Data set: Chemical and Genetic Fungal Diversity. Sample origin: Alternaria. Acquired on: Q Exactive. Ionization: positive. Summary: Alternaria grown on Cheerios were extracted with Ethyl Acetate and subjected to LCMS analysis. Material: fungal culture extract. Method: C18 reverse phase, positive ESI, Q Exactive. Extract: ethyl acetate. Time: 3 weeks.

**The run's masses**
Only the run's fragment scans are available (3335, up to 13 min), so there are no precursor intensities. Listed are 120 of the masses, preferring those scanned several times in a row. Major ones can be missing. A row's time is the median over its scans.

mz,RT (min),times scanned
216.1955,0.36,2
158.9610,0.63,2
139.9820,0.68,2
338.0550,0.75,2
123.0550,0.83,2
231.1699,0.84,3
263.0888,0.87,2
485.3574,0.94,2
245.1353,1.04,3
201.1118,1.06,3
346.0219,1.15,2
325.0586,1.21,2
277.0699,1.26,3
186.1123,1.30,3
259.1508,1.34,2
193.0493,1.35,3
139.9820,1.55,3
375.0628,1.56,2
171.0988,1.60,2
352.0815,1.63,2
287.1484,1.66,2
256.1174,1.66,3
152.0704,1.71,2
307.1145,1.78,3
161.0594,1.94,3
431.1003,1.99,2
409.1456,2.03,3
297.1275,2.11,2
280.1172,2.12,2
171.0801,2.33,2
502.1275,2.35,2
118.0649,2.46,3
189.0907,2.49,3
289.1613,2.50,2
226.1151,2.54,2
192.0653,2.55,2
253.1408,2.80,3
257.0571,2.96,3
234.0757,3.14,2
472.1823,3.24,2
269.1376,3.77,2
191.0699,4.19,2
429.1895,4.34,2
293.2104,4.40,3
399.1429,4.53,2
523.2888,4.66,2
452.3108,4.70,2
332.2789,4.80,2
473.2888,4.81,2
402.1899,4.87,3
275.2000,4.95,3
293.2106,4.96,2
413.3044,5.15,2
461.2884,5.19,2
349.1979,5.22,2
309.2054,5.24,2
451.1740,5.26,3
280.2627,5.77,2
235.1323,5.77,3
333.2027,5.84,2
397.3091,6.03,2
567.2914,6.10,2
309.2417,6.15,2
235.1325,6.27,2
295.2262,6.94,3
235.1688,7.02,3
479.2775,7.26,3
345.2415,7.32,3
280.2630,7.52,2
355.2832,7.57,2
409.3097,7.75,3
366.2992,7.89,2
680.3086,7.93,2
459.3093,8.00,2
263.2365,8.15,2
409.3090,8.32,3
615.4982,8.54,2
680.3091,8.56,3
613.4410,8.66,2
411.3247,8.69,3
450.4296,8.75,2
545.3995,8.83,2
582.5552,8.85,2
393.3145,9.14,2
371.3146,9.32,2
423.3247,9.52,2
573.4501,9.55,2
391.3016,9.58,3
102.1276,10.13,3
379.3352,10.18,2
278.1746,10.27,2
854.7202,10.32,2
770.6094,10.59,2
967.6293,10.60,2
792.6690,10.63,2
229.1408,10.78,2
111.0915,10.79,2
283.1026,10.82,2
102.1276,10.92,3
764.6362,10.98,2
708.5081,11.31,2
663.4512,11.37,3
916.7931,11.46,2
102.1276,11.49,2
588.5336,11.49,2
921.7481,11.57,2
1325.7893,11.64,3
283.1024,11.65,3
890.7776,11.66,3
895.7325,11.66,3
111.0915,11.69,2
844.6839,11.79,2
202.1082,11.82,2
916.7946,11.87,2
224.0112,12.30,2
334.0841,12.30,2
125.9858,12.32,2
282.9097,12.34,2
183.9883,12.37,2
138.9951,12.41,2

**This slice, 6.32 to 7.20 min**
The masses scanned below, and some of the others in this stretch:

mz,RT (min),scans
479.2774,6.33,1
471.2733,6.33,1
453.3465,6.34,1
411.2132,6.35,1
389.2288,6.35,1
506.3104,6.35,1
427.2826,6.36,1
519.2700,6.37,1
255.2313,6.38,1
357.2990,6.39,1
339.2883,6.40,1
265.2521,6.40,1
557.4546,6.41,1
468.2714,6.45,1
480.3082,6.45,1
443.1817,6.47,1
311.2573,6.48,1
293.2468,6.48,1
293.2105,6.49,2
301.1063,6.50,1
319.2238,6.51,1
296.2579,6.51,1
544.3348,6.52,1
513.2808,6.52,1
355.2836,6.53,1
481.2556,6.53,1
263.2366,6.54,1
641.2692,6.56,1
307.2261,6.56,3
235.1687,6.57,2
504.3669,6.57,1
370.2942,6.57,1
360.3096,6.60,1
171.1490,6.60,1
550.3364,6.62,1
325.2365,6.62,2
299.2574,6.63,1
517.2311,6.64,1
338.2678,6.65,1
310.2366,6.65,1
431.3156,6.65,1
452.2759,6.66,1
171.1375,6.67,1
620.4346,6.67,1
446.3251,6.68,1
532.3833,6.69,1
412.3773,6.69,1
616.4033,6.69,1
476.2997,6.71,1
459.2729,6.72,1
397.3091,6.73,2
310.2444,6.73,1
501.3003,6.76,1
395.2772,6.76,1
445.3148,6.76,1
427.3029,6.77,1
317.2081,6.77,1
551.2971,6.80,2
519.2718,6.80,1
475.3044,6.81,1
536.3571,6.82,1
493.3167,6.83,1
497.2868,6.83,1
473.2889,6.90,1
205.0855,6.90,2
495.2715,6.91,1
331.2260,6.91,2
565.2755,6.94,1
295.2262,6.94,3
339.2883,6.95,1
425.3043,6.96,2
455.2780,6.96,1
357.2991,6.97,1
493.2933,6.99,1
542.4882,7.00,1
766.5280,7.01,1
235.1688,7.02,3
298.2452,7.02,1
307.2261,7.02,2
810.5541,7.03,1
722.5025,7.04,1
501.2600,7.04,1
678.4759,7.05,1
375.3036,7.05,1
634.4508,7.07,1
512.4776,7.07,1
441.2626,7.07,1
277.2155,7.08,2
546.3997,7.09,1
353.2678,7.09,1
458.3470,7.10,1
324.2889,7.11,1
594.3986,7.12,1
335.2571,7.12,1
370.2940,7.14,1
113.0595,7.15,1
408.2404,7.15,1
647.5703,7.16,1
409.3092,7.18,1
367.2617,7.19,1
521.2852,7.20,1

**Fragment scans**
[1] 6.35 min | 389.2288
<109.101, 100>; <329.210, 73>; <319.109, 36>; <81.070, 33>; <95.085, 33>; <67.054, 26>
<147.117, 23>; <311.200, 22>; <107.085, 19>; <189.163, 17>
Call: Best ion formula, uncertain: C21H34NaO5+. Another ion of the same compound would help confirm this. Estimated probability 0.67.
Peak formulas, by exact mass:
m/z 329.210 C21H29O3+
m/z 311.200 C21H27O2+
m/z 189.163 C14H21+
m/z 147.117 C11H15+
m/z 109.101 C8H13+
m/z 107.085 C8H11+
m/z 95.085 C7H11+
m/z 81.070 C6H9+
m/z 67.054 C5H7+

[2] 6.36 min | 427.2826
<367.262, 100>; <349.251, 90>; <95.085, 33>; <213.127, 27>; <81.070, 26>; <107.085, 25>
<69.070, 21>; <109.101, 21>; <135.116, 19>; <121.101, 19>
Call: Composition C27H39O4+; not identified further. Estimated probability 0.99.
Peak formulas, by exact mass:
m/z 367.262 C25H35O2+ loss of C2H4O2
m/z 349.251 C25H33O+ loss of C2H6O3
m/z 213.127 C15H17O+
m/z 135.116 C10H15+
m/z 121.101 C9H13+
m/z 109.101 C8H13+
m/z 107.085 C8H11+
m/z 95.085 C7H11+
m/z 81.070 C6H9+
m/z 69.070 C5H9+

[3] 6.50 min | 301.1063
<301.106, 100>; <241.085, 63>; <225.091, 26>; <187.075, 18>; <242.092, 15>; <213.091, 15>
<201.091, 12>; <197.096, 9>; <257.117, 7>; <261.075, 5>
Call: Composition C17H17O5+; not identified further. Estimated probability 0.99.
Peak formulas, by exact mass:
m/z 301.106 C17H17O5+ precursor
m/z 261.075 C14H13O5+ loss of C3H4
m/z 257.117 C16H17O3+ loss of CO2
m/z 241.085 C15H13O3+ loss of C2H4O2
m/z 225.091 C15H13O2+ loss of C2H4O3
m/z 213.091 C14H13O2+ loss of C3H4O3
m/z 201.091 C13H13O2+
m/z 197.096 C14H13O+
m/z 187.075 C12H11O2+

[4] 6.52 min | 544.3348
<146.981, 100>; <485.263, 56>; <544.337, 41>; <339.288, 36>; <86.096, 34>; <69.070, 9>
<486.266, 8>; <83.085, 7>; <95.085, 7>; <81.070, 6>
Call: [M+Na]+ of LPC 18:1, C26H52NO7P. Estimated probability 0.90.
Peak formulas, by exact mass:
m/z 544.337 C26H52NNaO7P+ precursor
m/z 485.263 C23H43NaO7P+ loss of C3H9N
m/z 339.288 C21H39O3+
m/z 146.981 C2H5NaO4P+
m/z 95.085 C7H11+
m/z 86.096 C5H12N+
m/z 83.085 C6H11+
m/z 81.070 C6H9+
m/z 69.070 C5H9+

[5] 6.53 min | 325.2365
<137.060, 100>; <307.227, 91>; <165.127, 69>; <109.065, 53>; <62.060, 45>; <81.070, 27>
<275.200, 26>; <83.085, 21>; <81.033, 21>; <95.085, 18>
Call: Ion C19H33O4+, likely [M+H]+ of C19H32O4; structure open. Estimated probability 0.93.
Peak formulas, by exact mass:
m/z 307.227 C19H31O3+ loss of H2O
m/z 275.200 C18H27O2+
m/z 165.127 C11H17O+
m/z 137.060 C8H9O2+
m/z 109.065 C7H9O+
m/z 95.085 C7H11+
m/z 83.085 C6H11+
m/z 81.070 C6H9+
m/z 81.033 C5H5O+

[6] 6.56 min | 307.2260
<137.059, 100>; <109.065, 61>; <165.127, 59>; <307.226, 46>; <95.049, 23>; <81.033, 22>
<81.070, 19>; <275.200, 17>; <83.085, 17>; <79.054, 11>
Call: Composition C19H31O3+; not identified further. Estimated probability 1.00.
Peak formulas, by exact mass:
m/z 307.226 C19H31O3+ precursor
m/z 275.200 C18H27O2+ loss of CH4O
m/z 165.127 C11H17O+
m/z 137.059 C8H9O2+
m/z 109.065 C7H9O+
m/z 95.049 C6H7O+
m/z 83.085 C6H11+
m/z 81.070 C6H9+
m/z 81.033 C5H5O+
m/z 79.054 C6H7+

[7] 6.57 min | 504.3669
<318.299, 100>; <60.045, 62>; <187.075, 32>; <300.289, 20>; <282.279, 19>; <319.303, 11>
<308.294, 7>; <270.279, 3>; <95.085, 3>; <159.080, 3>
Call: Best ion formula, uncertain: C30H50NO5+. Estimated probability 0.63.
Peak formulas, by exact mass:
m/z 318.299 C18H40NO3+
m/z 308.294 C20H38NO+
m/z 300.289 C18H38NO2+
m/z 282.279 C18H36NO+
m/z 187.075 C12H11O2+
m/z 60.045 C2H6NO+

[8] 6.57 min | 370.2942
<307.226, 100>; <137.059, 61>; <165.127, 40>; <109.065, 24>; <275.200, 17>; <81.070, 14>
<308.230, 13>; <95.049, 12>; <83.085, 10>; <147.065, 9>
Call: Composition C21H40NO4+; not identified further. Estimated probability 0.99.
Peak formulas, by exact mass:
m/z 307.226 C19H31O3+
m/z 275.200 C18H27O2+
m/z 165.127 C11H17O+
m/z 147.065 C6H11O4+
m/z 137.059 C8H9O2+
m/z 109.065 C7H9O+
m/z 95.049 C6H7O+
m/z 83.085 C6H11+
m/z 81.070 C6H9+

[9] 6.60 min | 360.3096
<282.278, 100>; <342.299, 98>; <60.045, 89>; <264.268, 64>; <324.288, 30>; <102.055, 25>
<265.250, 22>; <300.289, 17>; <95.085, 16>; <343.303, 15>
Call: [M+H]+ of Cer 20:0;O3, C20H41NO4; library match, given at the level the spectrum supports.
Peak formulas, by exact mass:
m/z 342.299 C20H40NO3+ loss of H2O
m/z 324.288 C20H38NO2+ loss of 2 H2O
m/z 300.289 C18H38NO2+ loss of C2H4O2
m/z 282.278 C18H36NO+ loss of C2H6O3
m/z 264.268 C18H34N+
m/z 102.055 C4H8NO2+
m/z 95.085 C7H11+
m/z 60.045 C2H6NO+

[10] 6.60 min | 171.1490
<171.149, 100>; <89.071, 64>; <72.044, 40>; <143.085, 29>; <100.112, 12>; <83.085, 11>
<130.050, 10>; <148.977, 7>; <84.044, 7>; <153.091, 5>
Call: Ion C9H19N2O+, likely [M+H]+ of C9H18N2O; structure open. Estimated probability 0.95.
Peak formulas, by exact mass:
m/z 171.149 C9H19N2O+ precursor
m/z 100.112 C6H14N+ loss of C3H5NO
m/z 89.071 C3H9N2O+ loss of C6H10
m/z 84.044 C4H6NO+ loss of C5H13N
m/z 83.085 C6H11+ loss of C3H8N2O
m/z 72.044 C3H6NO+ loss of C6H13N

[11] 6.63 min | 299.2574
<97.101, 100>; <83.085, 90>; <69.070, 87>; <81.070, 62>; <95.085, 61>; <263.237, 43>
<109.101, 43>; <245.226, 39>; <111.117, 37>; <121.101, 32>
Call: Composition C18H35O3+; not identified further. Estimated probability 1.00.
Peak formulas, by exact mass:
m/z 263.237 C18H31O+ loss of 2 H2O
m/z 245.226 C18H29+ loss of 3 H2O
m/z 121.101 C9H13+
m/z 111.117 C8H15+
m/z 109.101 C8H13+
m/z 97.101 C7H13+
m/z 95.085 C7H11+
m/z 83.085 C6H11+
m/z 81.070 C6H9+
m/z 69.070 C5H9+

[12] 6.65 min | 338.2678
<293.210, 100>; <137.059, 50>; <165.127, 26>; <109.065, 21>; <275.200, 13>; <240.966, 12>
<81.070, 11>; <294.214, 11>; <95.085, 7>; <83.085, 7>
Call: Composition C20H36NO3+; not identified further. Estimated probability 0.99.
Peak formulas, by exact mass:
m/z 293.210 C18H29O3+ loss of C2H7N
m/z 275.200 C18H27O2+
m/z 165.127 C11H17O+
m/z 137.059 C8H9O2+
m/z 109.065 C7H9O+
m/z 95.085 C7H11+
m/z 83.085 C6H11+
m/z 81.070 C6H9+

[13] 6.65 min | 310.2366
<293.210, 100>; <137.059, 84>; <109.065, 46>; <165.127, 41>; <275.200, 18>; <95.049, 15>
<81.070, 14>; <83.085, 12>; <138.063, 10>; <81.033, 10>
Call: Composition C18H32NO3+; not identified further. Estimated probability 0.99.
Peak formulas, by exact mass:
m/z 293.210 C18H29O3+ loss of NH3
m/z 275.200 C18H27O2+ loss of H2O + NH3
m/z 165.127 C11H17O+
m/z 137.059 C8H9O2+
m/z 109.065 C7H9O+
m/z 95.049 C6H7O+
m/z 83.085 C6H11+
m/z 81.070 C6H9+
m/z 81.033 C5H5O+

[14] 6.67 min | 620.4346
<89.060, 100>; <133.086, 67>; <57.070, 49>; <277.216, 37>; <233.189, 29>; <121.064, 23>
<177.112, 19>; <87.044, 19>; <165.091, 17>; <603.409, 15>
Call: Level 3: related to the [M+NH4]+ ion of Nonoxynol-9, CCCCCCCCCc1ccc(OCCOCCOCCOCCOCCOCCOCCOCCOCCO)cc1, with -CH2 (-14.0157 Da). Formula C32H58O10, [M+NH4]+. Suggests one CH2 fewer (demethylated form or lower homolog). The formula is firmer than the structure.
Peak formulas, by exact mass:
m/z 603.409 C32H59O10+ loss of NH3
m/z 277.216 C18H29O2+
m/z 233.189 C16H25O+
m/z 177.112 C8H17O4+
m/z 165.091 C10H13O2+
m/z 133.086 C6H13O3+
m/z 121.064 C8H9O+
m/z 89.060 C4H9O2+
m/z 87.044 C4H7O2+
m/z 57.070 C4H9+

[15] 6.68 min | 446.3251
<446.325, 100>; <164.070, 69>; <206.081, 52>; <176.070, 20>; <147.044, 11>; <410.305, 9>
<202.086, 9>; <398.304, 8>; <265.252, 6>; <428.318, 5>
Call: Best ion formula, uncertain: C27H44NO4+. Estimated probability 0.76.
Peak formulas, by exact mass:
m/z 446.325 C27H44NO4+ precursor
m/z 410.305 C27H40NO2+ loss of 2 H2O
m/z 398.304 C26H40NO2+ loss of CH4O2
m/z 265.252 C18H33O+
m/z 206.081 C11H12NO3+
m/z 202.086 C12H12NO2+
m/z 176.070 C10H10NO2+
m/z 164.070 C9H10NO2+
m/z 147.044 C9H7O2+

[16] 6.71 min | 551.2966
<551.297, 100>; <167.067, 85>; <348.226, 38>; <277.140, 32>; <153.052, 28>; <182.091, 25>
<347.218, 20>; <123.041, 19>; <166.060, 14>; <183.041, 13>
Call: Ion C31H44NaO7+, likely [M+Na]+ of C31H44O7; structure open. Estimated probability 0.93.
Peak formulas, by exact mass:
m/z 551.297 C31H44NaO7+ precursor
m/z 347.218 C19H32NaO4+
m/z 277.140 C14H22NaO4+
m/z 183.041 C10H8NaO2+
m/z 167.067 C7H12NaO3+
m/z 153.052 C6H10NaO3+
m/z 123.041 C5H8NaO2+

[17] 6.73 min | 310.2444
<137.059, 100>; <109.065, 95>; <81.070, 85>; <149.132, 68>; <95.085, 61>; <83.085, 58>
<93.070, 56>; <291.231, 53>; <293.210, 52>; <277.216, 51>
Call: Low-mass fragments fit 109.065 C7H9O+, 95.085 C7H11+, 93.070 C7H9+, 83.085 C6H11+, 81.070 C6H9+.

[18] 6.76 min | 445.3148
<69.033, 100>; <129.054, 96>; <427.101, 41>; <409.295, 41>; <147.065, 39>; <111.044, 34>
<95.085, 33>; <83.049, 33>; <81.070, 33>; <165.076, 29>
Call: A weak lead: FA 18:2 ester of mannitol, C24H44O7, [M+H]+. Estimated probability 0.51.
Peak formulas, by exact mass:
m/z 409.295 C24H41O5+ loss of 2 H2O
m/z 165.076 C6H13O5+
m/z 147.065 C6H11O4+
m/z 129.054 C6H9O3+
m/z 111.044 C6H7O2+
m/z 95.085 C7H11+
m/z 83.049 C5H7O+
m/z 81.070 C6H9+
m/z 69.033 C4H5O+

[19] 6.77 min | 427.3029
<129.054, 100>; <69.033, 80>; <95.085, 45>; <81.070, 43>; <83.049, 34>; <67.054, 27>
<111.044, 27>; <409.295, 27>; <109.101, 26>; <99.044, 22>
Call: Comes out with scan 18, and together they fit one molecule, C24H44O7, as [M+H]+ there and [M+H-H2O]+ here. So this ion is probably C24H43O6+.
Peak formulas, by exact mass:
m/z 409.295 C24H41O5+ loss of H2O
m/z 129.054 C6H9O3+
m/z 111.044 C6H7O2+
m/z 109.101 C8H13+
m/z 99.044 C5H7O2+
m/z 95.085 C7H11+
m/z 83.049 C5H7O+
m/z 81.070 C6H9+
m/z 69.033 C4H5O+
m/z 67.054 C5H7+
Ranked candidates:
CCCCCC=CCC=CCCCCCCCC(=O)OC(CO)C1OCC(O)C1O as [M+H]+ (9%)
CCCCCCC(O)CC=CCCCCCCCC(=O)OC(CO)C1OCC(O)C1O as [M+H-H2O]+ (4%)
not listed (87%)

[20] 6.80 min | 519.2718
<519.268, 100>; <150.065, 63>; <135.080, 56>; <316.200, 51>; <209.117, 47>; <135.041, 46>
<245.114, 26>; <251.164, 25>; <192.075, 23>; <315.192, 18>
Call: Low-mass fragments fit 135.080 C9H11O+.

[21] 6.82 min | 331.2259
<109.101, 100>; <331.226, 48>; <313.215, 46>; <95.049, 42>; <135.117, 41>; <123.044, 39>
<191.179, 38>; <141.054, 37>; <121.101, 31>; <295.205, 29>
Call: Ion C21H31O3+, likely [M+H]+ of C21H30O3; structure open. Estimated probability 0.89.
Peak formulas, by exact mass:
m/z 331.226 C21H31O3+ precursor
m/z 313.215 C21H29O2+ loss of H2O
m/z 295.205 C21H27O+ loss of 2 H2O
m/z 191.179 C14H23+
m/z 141.054 C7H9O3+
m/z 135.117 C10H15+
m/z 123.044 C7H7O2+
m/z 121.101 C9H13+
m/z 109.101 C8H13+
m/z 95.049 C6H7O+

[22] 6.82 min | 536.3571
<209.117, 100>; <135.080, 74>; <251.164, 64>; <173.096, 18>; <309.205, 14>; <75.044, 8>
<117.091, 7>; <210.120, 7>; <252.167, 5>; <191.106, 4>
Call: Ion C30H50NO7+, likely [M+NH4]+ of C30H46O7; structure open. Estimated probability 0.97.
Peak formulas, by exact mass:
m/z 309.205 C18H29O4+
m/z 251.164 C15H23O3+
m/z 209.117 C12H17O3+
m/z 191.106 C12H15O2+
m/z 173.096 C12H13O+
m/z 135.080 C9H11O+
m/z 117.091 C6H13O2+
m/z 75.044 C3H7O2+

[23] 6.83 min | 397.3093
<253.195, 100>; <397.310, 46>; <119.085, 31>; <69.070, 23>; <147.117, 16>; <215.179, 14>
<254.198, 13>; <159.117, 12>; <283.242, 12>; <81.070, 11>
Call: Composition C27H41O2+; not identified further. Estimated probability 1.00.
Peak formulas, by exact mass:
m/z 397.310 C27H41O2+ precursor
m/z 283.242 C21H31+
m/z 253.195 C19H25+
m/z 215.179 C16H23+
m/z 159.117 C12H15+
m/z 147.117 C11H15+
m/z 119.085 C9H11+
m/z 81.070 C6H9+
m/z 69.070 C5H9+

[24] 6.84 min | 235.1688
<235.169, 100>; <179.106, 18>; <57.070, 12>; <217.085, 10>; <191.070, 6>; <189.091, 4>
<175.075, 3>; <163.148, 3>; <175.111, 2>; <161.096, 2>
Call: Ion C15H23O2+, likely [M+H]+ of C15H22O2; structure open. Estimated probability 0.95.
Peak formulas, by exact mass:
m/z 235.169 C15H23O2+ precursor
m/z 179.106 C11H15O2+ loss of C4H8
m/z 175.111 C12H15O+ loss of C3H8O
m/z 163.148 C12H19+ loss of C3H4O2
m/z 161.096 C11H13O+ loss of C4H10O
m/z 57.070 C4H9+
Ranked candidates for C15H22O2 [M+H]+:
3,5-Ditert-butyl-4-hydroxybenzaldehyde, CC(C)(C)c1cc(C=O)cc(C(C)(C)C)c1O (38%)
3,5-Di-tert-butylsalicylaldehyde, CC(C)(C)c1cc(C=O)c(O)c(C(C)(C)C)c1 (19%)
3,5-Di-tert-butylbenzoic acid, CC(C)(C)c1cc(C(=O)O)cc(C(C)(C)C)c1 (4%)
not listed (39%)

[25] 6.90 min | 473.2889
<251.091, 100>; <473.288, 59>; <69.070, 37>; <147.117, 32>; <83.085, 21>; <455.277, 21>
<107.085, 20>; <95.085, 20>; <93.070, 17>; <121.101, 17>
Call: Composition C28H41O6+; not identified further. Estimated probability 0.99.
Peak formulas, by exact mass:
m/z 473.288 C28H41O6+ precursor
m/z 455.277 C28H39O5+ loss of H2O
m/z 251.091 C13H15O5+
m/z 147.117 C11H15+
m/z 121.101 C9H13+
m/z 107.085 C8H11+
m/z 95.085 C7H11+
m/z 93.070 C7H9+
m/z 83.085 C6H11+
m/z 69.070 C5H9+

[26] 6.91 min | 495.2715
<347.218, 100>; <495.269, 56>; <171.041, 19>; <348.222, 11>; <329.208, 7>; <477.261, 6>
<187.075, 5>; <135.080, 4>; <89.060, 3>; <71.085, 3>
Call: Composition C28H40NaO6+; not identified further. Another ion of the same compound would help confirm this. Estimated probability 0.90.
Peak formulas, by exact mass:
m/z 495.269 C28H40NaO6+ precursor
m/z 477.261 C28H38NaO5+ loss of H2O
m/z 347.218 C19H32NaO4+
m/z 329.208 C19H30NaO3+
m/z 187.075 C12H11O2+
m/z 171.041 C9H8NaO2+
m/z 135.080 C9H11O+

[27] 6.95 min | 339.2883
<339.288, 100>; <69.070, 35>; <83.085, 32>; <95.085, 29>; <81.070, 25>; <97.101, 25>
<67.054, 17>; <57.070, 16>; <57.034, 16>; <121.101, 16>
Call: Composition C21H39O3+; not identified further. Estimated probability 1.00.
Peak formulas, by exact mass:
m/z 339.288 C21H39O3+ precursor
m/z 121.101 C9H13+
m/z 97.101 C7H13+
m/z 95.085 C7H11+
m/z 83.085 C6H11+
m/z 81.070 C6H9+
m/z 69.070 C5H9+
m/z 67.054 C5H7+
m/z 57.070 C4H9+
m/z 57.034 C3H5O+

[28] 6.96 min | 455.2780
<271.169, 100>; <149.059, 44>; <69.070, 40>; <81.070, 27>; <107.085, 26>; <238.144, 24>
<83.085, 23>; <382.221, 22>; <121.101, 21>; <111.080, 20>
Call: Best ion formula, uncertain: C28H39O5+. Estimated probability 0.82.
Peak formulas, by exact mass:
m/z 271.169 C18H23O2+
m/z 149.059 C9H9O2+
m/z 121.101 C9H13+
m/z 111.080 C7H11O+
m/z 107.085 C8H11+
m/z 83.085 C6H11+
m/z 81.070 C6H9+
m/z 69.070 C5H9+

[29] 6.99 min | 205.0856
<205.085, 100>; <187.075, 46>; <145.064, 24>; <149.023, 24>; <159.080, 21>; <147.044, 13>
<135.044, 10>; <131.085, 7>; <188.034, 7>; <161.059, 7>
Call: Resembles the [M+H-H2O]+ spectrum of delta-CEHC (Cc1cc(O)cc2c1OC(C)(CCC(=O)O)CC2, m/z 233.1172); the precursor differs by -C2H4. Ion formula C12H13O3+. Treat the relationship as a lead only.
Peak formulas, by exact mass:
m/z 205.085 C12H13O3+ precursor
m/z 187.075 C12H11O2+ loss of H2O
m/z 161.059 C10H9O2+ loss of C2H4O
m/z 159.080 C11H11O+ loss of CH2O2
m/z 149.023 C8H5O3+ loss of C4H8
m/z 147.044 C9H7O2+ loss of C3H6O
m/z 145.064 C10H9O+ loss of C2H4O2
m/z 135.044 C8H7O2+ loss of C4H6O

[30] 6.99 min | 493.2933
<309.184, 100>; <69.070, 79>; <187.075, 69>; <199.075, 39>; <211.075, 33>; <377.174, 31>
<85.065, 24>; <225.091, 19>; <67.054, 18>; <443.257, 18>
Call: Best ion formula, uncertain: C31H41O5+. Estimated probability 0.83.
Peak formulas, by exact mass:
m/z 443.257 C30H35O3+
m/z 377.174 C24H25O4+
m/z 309.184 C21H25O2+
m/z 225.091 C15H13O2+
m/z 211.075 C14H11O2+
m/z 199.075 C13H11O2+
m/z 187.075 C12H11O2+
m/z 85.065 C5H9O+
m/z 69.070 C5H9+
m/z 67.054 C5H7+

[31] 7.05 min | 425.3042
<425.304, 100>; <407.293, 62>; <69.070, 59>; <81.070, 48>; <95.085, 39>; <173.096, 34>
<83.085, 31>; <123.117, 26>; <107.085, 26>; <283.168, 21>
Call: Composition C28H41O3+; not identified further. Estimated probability 1.00.
Peak formulas, by exact mass:
m/z 425.304 C28H41O3+ precursor
m/z 407.293 C28H39O2+ loss of H2O
m/z 283.168 C19H23O2+
m/z 173.096 C12H13O+
m/z 123.117 C9H15+
m/z 107.085 C8H11+
m/z 95.085 C7H11+
m/z 83.085 C6H11+
m/z 81.070 C6H9+
m/z 69.070 C5H9+

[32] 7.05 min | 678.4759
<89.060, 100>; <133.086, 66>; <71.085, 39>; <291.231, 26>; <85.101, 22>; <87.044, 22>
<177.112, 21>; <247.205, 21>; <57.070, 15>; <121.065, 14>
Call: Composition C35H68NO11+; not identified further. Estimated probability 0.99.
Peak formulas, by exact mass:
m/z 291.231 C19H31O2+
m/z 247.205 C17H27O+
m/z 177.112 C8H17O4+
m/z 133.086 C6H13O3+
m/z 121.065 C8H9O+
m/z 89.060 C4H9O2+
m/z 87.044 C4H7O2+
m/z 85.101 C6H13+
m/z 71.085 C5H11+
m/z 57.070 C4H9+

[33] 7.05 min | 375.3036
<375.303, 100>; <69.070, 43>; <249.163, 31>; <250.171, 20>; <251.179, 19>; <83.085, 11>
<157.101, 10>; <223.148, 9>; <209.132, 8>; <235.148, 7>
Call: Composition C28H39+; not identified further. Estimated probability 1.00.
Peak formulas, by exact mass:
m/z 375.303 C28H39+ precursor
m/z 251.179 C19H23+
m/z 250.171 C19H22+•
m/z 249.163 C19H21+
m/z 235.148 C18H19+
m/z 223.148 C17H19+
m/z 209.132 C16H17+
m/z 157.101 C12H13+
m/z 83.085 C6H11+
m/z 69.070 C5H9+

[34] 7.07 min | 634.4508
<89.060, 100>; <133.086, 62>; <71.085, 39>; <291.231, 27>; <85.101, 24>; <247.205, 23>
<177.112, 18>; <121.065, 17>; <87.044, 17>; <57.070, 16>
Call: Putatively Nonoxynol-9 (C33H60O10, [M+NH4]+): CCCCCCCCCc1ccc(OCCOCCOCCOCCOCCOCCOCCOCCOCCO)cc1.
Peak formulas, by exact mass:
m/z 291.231 C19H31O2+
m/z 247.205 C17H27O+
m/z 177.112 C8H17O4+
m/z 133.086 C6H13O3+
m/z 121.065 C8H9O+
m/z 89.060 C4H9O2+
m/z 87.044 C4H7O2+
m/z 85.101 C6H13+
m/z 71.085 C5H11+
m/z 57.070 C4H9+

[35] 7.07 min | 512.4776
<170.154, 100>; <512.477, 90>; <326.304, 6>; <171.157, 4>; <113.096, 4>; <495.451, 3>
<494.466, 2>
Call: Best ion formula, uncertain: C30H62N3O3+. Estimated probability 0.67.
Peak formulas, by exact mass:
m/z 512.477 C30H62N3O3+ precursor
m/z 326.304 C20H40NO2+
m/z 170.154 C10H20NO+

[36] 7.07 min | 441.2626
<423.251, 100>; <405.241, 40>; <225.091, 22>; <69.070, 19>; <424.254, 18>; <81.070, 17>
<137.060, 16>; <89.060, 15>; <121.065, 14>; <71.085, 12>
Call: Composition C27H37O5+; not identified further. Estimated probability 0.99.
Peak formulas, by exact mass:
m/z 423.251 C27H35O4+ loss of H2O
m/z 405.241 C27H33O3+ loss of 2 H2O
m/z 225.091 C15H13O2+
m/z 137.060 C8H9O2+
m/z 121.065 C8H9O+
m/z 81.070 C6H9+
m/z 71.085 C5H11+
m/z 69.070 C5H9+

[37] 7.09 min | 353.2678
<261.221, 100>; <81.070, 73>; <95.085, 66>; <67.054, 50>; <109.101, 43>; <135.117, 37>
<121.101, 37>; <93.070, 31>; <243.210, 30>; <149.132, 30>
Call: [M+H]+ of MG 18:3, C21H36O4. Estimated probability 0.93.
Peak formulas, by exact mass:
m/z 261.221 C18H29O+ loss of C3H8O3
m/z 243.210 C18H27+
m/z 149.132 C11H17+
m/z 135.117 C10H15+
m/z 121.101 C9H13+
m/z 109.101 C8H13+
m/z 95.085 C7H11+
m/z 93.070 C7H9+
m/z 81.070 C6H9+
m/z 67.054 C5H7+

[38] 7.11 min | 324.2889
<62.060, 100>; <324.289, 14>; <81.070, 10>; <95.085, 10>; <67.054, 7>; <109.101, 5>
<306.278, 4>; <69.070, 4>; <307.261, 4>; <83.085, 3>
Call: Composition C20H38NO2+; not identified further. May be an in-source fragment. Estimated probability 1.00.
Peak formulas, by exact mass:
m/z 324.289 C20H38NO2+ precursor
m/z 306.278 C20H36NO+ loss of H2O
m/z 109.101 C8H13+
m/z 95.085 C7H11+
m/z 81.070 C6H9+
m/z 69.070 C5H9+
m/z 67.054 C5H7+
m/z 62.060 C2H8NO+

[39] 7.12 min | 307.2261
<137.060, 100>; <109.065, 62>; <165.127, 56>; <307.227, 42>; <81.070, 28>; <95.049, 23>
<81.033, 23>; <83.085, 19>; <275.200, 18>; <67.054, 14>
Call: Composition C19H31O3+; not identified further. Estimated probability 1.00.
Peak formulas, by exact mass:
m/z 307.227 C19H31O3+ precursor
m/z 275.200 C18H27O2+ loss of CH4O
m/z 165.127 C11H17O+
m/z 137.060 C8H9O2+
m/z 109.065 C7H9O+
m/z 95.049 C6H7O+
m/z 83.085 C6H11+
m/z 81.070 C6H9+
m/z 81.033 C5H5O+
m/z 67.054 C5H7+

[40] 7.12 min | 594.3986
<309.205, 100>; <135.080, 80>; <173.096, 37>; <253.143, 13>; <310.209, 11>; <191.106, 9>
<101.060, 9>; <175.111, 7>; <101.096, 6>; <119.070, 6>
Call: Ion C33H56NO8+, likely [M+NH4]+ of C33H52O8; structure open. Estimated probability 0.99.
Peak formulas, by exact mass:
m/z 309.205 C18H29O4+
m/z 253.143 C14H21O4+
m/z 191.106 C12H15O2+
m/z 175.111 C12H15O+
m/z 173.096 C12H13O+
m/z 135.080 C9H11O+
m/z 119.070 C5H11O3+
m/z 101.096 C6H13O+
m/z 101.060 C5H9O2+
Ranked candidates for C33H52O8 [M+NH4]+:
CCCCOCCOCC(O)COc1ccc(C(C)(C)c2ccc(OCC(O)COCCOCCCC)cc2)cc1 (in silico) (21%)
not listed (79%)

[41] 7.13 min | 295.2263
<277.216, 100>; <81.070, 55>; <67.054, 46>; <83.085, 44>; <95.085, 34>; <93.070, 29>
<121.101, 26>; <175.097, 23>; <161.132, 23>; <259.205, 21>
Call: Composition C18H31O3+; not identified further. Estimated probability 0.99.
Peak formulas, by exact mass:
m/z 277.216 C18H29O2+ loss of H2O
m/z 259.205 C18H27O+ loss of 2 H2O
m/z 161.132 C12H17+
m/z 121.101 C9H13+
m/z 95.085 C7H11+
m/z 93.070 C7H9+
m/z 83.085 C6H11+
m/z 81.070 C6H9+
m/z 67.054 C5H7+

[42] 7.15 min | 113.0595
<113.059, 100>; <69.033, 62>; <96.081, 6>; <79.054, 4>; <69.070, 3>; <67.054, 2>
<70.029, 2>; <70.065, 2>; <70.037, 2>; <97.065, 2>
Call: Composition C6H9O2+; not identified further. Estimated probability 1.00.
Peak formulas, by exact mass:
m/z 113.059 C6H9O2+ precursor
m/z 69.070 C5H9+ loss of CO2
m/z 69.033 C4H5O+ loss of C2H4O

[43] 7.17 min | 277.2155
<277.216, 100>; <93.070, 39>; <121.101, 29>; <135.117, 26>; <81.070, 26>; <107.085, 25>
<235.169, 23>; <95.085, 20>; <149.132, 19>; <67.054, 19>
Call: Composition C18H29O2+; not identified further. Estimated probability 1.00.
Peak formulas, by exact mass:
m/z 277.216 C18H29O2+ precursor
m/z 235.169 C15H23O2+ loss of C3H6
m/z 149.132 C11H17+
m/z 135.117 C10H15+
m/z 121.101 C9H13+
m/z 107.085 C8H11+
m/z 95.085 C7H11+
m/z 93.070 C7H9+
m/z 81.070 C6H9+
m/z 67.054 C5H7+

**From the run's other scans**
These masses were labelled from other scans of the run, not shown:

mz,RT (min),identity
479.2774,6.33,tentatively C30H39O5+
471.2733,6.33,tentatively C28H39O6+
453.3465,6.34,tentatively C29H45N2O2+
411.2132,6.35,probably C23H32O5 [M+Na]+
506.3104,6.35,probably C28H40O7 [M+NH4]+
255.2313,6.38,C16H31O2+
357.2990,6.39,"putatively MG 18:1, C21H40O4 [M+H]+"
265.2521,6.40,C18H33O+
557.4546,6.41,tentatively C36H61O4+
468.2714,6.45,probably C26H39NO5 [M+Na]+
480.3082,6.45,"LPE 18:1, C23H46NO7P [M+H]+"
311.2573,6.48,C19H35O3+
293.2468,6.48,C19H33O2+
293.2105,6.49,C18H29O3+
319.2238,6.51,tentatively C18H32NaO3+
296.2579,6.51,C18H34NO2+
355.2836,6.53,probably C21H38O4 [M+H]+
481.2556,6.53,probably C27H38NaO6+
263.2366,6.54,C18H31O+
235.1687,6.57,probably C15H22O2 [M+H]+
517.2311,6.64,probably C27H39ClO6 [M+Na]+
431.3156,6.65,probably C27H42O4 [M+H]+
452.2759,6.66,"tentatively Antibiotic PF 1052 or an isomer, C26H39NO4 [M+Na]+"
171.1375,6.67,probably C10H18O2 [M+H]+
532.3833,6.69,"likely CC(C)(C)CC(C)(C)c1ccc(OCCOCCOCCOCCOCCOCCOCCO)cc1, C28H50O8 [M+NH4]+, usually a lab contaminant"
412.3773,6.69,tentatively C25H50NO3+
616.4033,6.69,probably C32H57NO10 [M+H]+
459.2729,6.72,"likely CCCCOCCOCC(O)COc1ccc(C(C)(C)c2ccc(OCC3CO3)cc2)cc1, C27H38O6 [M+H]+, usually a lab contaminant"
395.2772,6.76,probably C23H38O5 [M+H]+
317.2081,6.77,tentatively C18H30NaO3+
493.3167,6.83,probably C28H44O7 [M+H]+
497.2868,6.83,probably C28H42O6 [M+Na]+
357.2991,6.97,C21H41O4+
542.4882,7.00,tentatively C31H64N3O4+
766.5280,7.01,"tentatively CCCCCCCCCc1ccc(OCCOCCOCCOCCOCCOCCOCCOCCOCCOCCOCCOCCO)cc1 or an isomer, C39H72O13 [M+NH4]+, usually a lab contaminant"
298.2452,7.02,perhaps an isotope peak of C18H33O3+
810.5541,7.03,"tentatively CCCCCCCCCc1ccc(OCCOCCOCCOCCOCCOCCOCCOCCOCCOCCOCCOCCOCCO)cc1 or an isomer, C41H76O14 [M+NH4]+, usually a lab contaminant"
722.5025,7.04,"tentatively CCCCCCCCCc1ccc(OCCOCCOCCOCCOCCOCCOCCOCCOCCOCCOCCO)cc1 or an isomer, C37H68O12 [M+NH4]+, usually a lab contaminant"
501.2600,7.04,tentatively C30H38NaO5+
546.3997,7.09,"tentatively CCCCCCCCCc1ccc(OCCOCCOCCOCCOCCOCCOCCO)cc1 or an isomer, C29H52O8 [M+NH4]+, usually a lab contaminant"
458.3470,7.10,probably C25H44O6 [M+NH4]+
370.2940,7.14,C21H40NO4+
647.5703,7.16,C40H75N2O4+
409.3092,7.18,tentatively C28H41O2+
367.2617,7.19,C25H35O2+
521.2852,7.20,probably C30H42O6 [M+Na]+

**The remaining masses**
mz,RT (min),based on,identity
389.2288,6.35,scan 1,tentatively C21H34NaO5+
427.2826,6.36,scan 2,C27H39O4+
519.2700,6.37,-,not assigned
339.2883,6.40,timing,probably [M+H-H2O]+ of the molecule that gives 357.2990 (putatively MG 18:1)
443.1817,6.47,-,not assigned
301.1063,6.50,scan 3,C17H17O5+
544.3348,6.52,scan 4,"LPC 18:1, C26H52NO7P [M+Na]+"
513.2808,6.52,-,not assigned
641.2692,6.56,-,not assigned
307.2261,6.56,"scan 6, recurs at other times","C19H31O3+ (perhaps background, or a peak's tail)"
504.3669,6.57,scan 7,tentatively C30H50NO5+
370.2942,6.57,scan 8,C21H40NO4+
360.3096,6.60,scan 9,"putatively Cer 20:0;O3, C20H41NO4 [M+H]+"
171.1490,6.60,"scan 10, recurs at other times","probably C9H18N2O [M+H]+ (perhaps background, or a peak's tail)"
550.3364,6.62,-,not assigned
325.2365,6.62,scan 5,probably C19H32O4 [M+H]+
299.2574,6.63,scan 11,C18H35O3+
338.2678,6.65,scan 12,C20H36NO3+
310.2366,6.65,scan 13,C18H32NO3+
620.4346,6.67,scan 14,probably C32H58O10 [M+NH4]+
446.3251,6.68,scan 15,tentatively C27H44NO4+
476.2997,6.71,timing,"probably [M+NH4]+ of the molecule that gives 459.2729 (C27H38O6), usually a lab contaminant"
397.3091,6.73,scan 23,C27H41O2+
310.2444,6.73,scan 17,not assigned
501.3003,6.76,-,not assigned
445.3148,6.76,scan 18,"tentatively FA 18:2 ester of mannitol, C24H44O7 [M+H]+"
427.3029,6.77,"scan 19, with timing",probably [M+H-H2O]+ of the molecule that gives 445.3148 (tentatively FA 18:2 ester of mannitol)
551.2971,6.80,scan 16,probably C31H44O7 [M+Na]+
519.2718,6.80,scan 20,not assigned
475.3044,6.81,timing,probably [M+H]+ of the molecule that gives 497.2868 (C28H42O6)
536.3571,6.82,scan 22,probably C30H46O7 [M+NH4]+
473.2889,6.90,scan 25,C28H41O6+
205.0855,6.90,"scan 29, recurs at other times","C12H13O3+ (perhaps background, or a peak's tail)"
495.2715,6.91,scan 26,probably C28H40NaO6+
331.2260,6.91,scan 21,probably C21H30O3 [M+H]+
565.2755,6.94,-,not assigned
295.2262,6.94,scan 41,C18H31O3+
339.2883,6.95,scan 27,C21H39O3+
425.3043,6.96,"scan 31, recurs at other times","C28H41O3+ (perhaps background, or a peak's tail)"
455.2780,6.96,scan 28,tentatively C28H39O5+
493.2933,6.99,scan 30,tentatively C31H41O5+
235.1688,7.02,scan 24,probably C15H22O2 [M+H]+
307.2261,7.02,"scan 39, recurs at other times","C19H31O3+ (perhaps background, or a peak's tail)"
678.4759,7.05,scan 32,C35H68NO11+
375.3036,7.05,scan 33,C28H39+
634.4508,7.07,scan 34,"putatively Nonoxynol-9, C33H60O10 [M+NH4]+, usually a lab contaminant"
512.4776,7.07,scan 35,tentatively C30H62N3O3+
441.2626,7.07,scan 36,C27H37O5+
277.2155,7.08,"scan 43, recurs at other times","C18H29O2+ (perhaps background, or a peak's tail)"
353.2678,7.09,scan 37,"MG 18:3, C21H36O4 [M+H]+"
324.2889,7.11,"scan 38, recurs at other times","C20H38NO2+ (perhaps background, or a peak's tail)"
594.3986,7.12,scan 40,probably C33H52O8 [M+NH4]+
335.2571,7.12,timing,probably [M+H-H2O]+ of the molecule that gives 353.2678 (MG 18:3)
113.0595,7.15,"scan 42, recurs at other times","C6H9O2+ (perhaps background, or a peak's tail)"
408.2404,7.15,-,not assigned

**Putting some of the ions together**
- At 6.39 min, 2 masses probably come from one molecule, putatively MG 18:1 (C21H40O4): 357.2990 [M+H]+ and 339.2883 [M+H-H2O]+.
- At 6.72 min, 2 masses probably come from one molecule, likely CCCCOCCOCC(O)COc1ccc(C(C)(C)c2ccc(OCC3CO3)cc2)cc1 (C27H38O6), usually a lab contaminant: 459.2729 [M+H]+ and 476.2997 [M+NH4]+.
- At 6.76 min, 2 masses probably come from one molecule, tentatively FA 18:2 ester of mannitol (C24H44O7): 445.3148 [M+H]+ and 427.3029 [M+H-H2O]+.
- At 6.83 min, 2 masses probably come from one molecule, C28H42O6: 497.2868 [M+Na]+ and 475.3044 [M+H]+.
- At 7.09 min, 2 masses probably come from one molecule, MG 18:3 (C21H36O4): 353.2678 [M+H]+ and 335.2571 [M+H-H2O]+.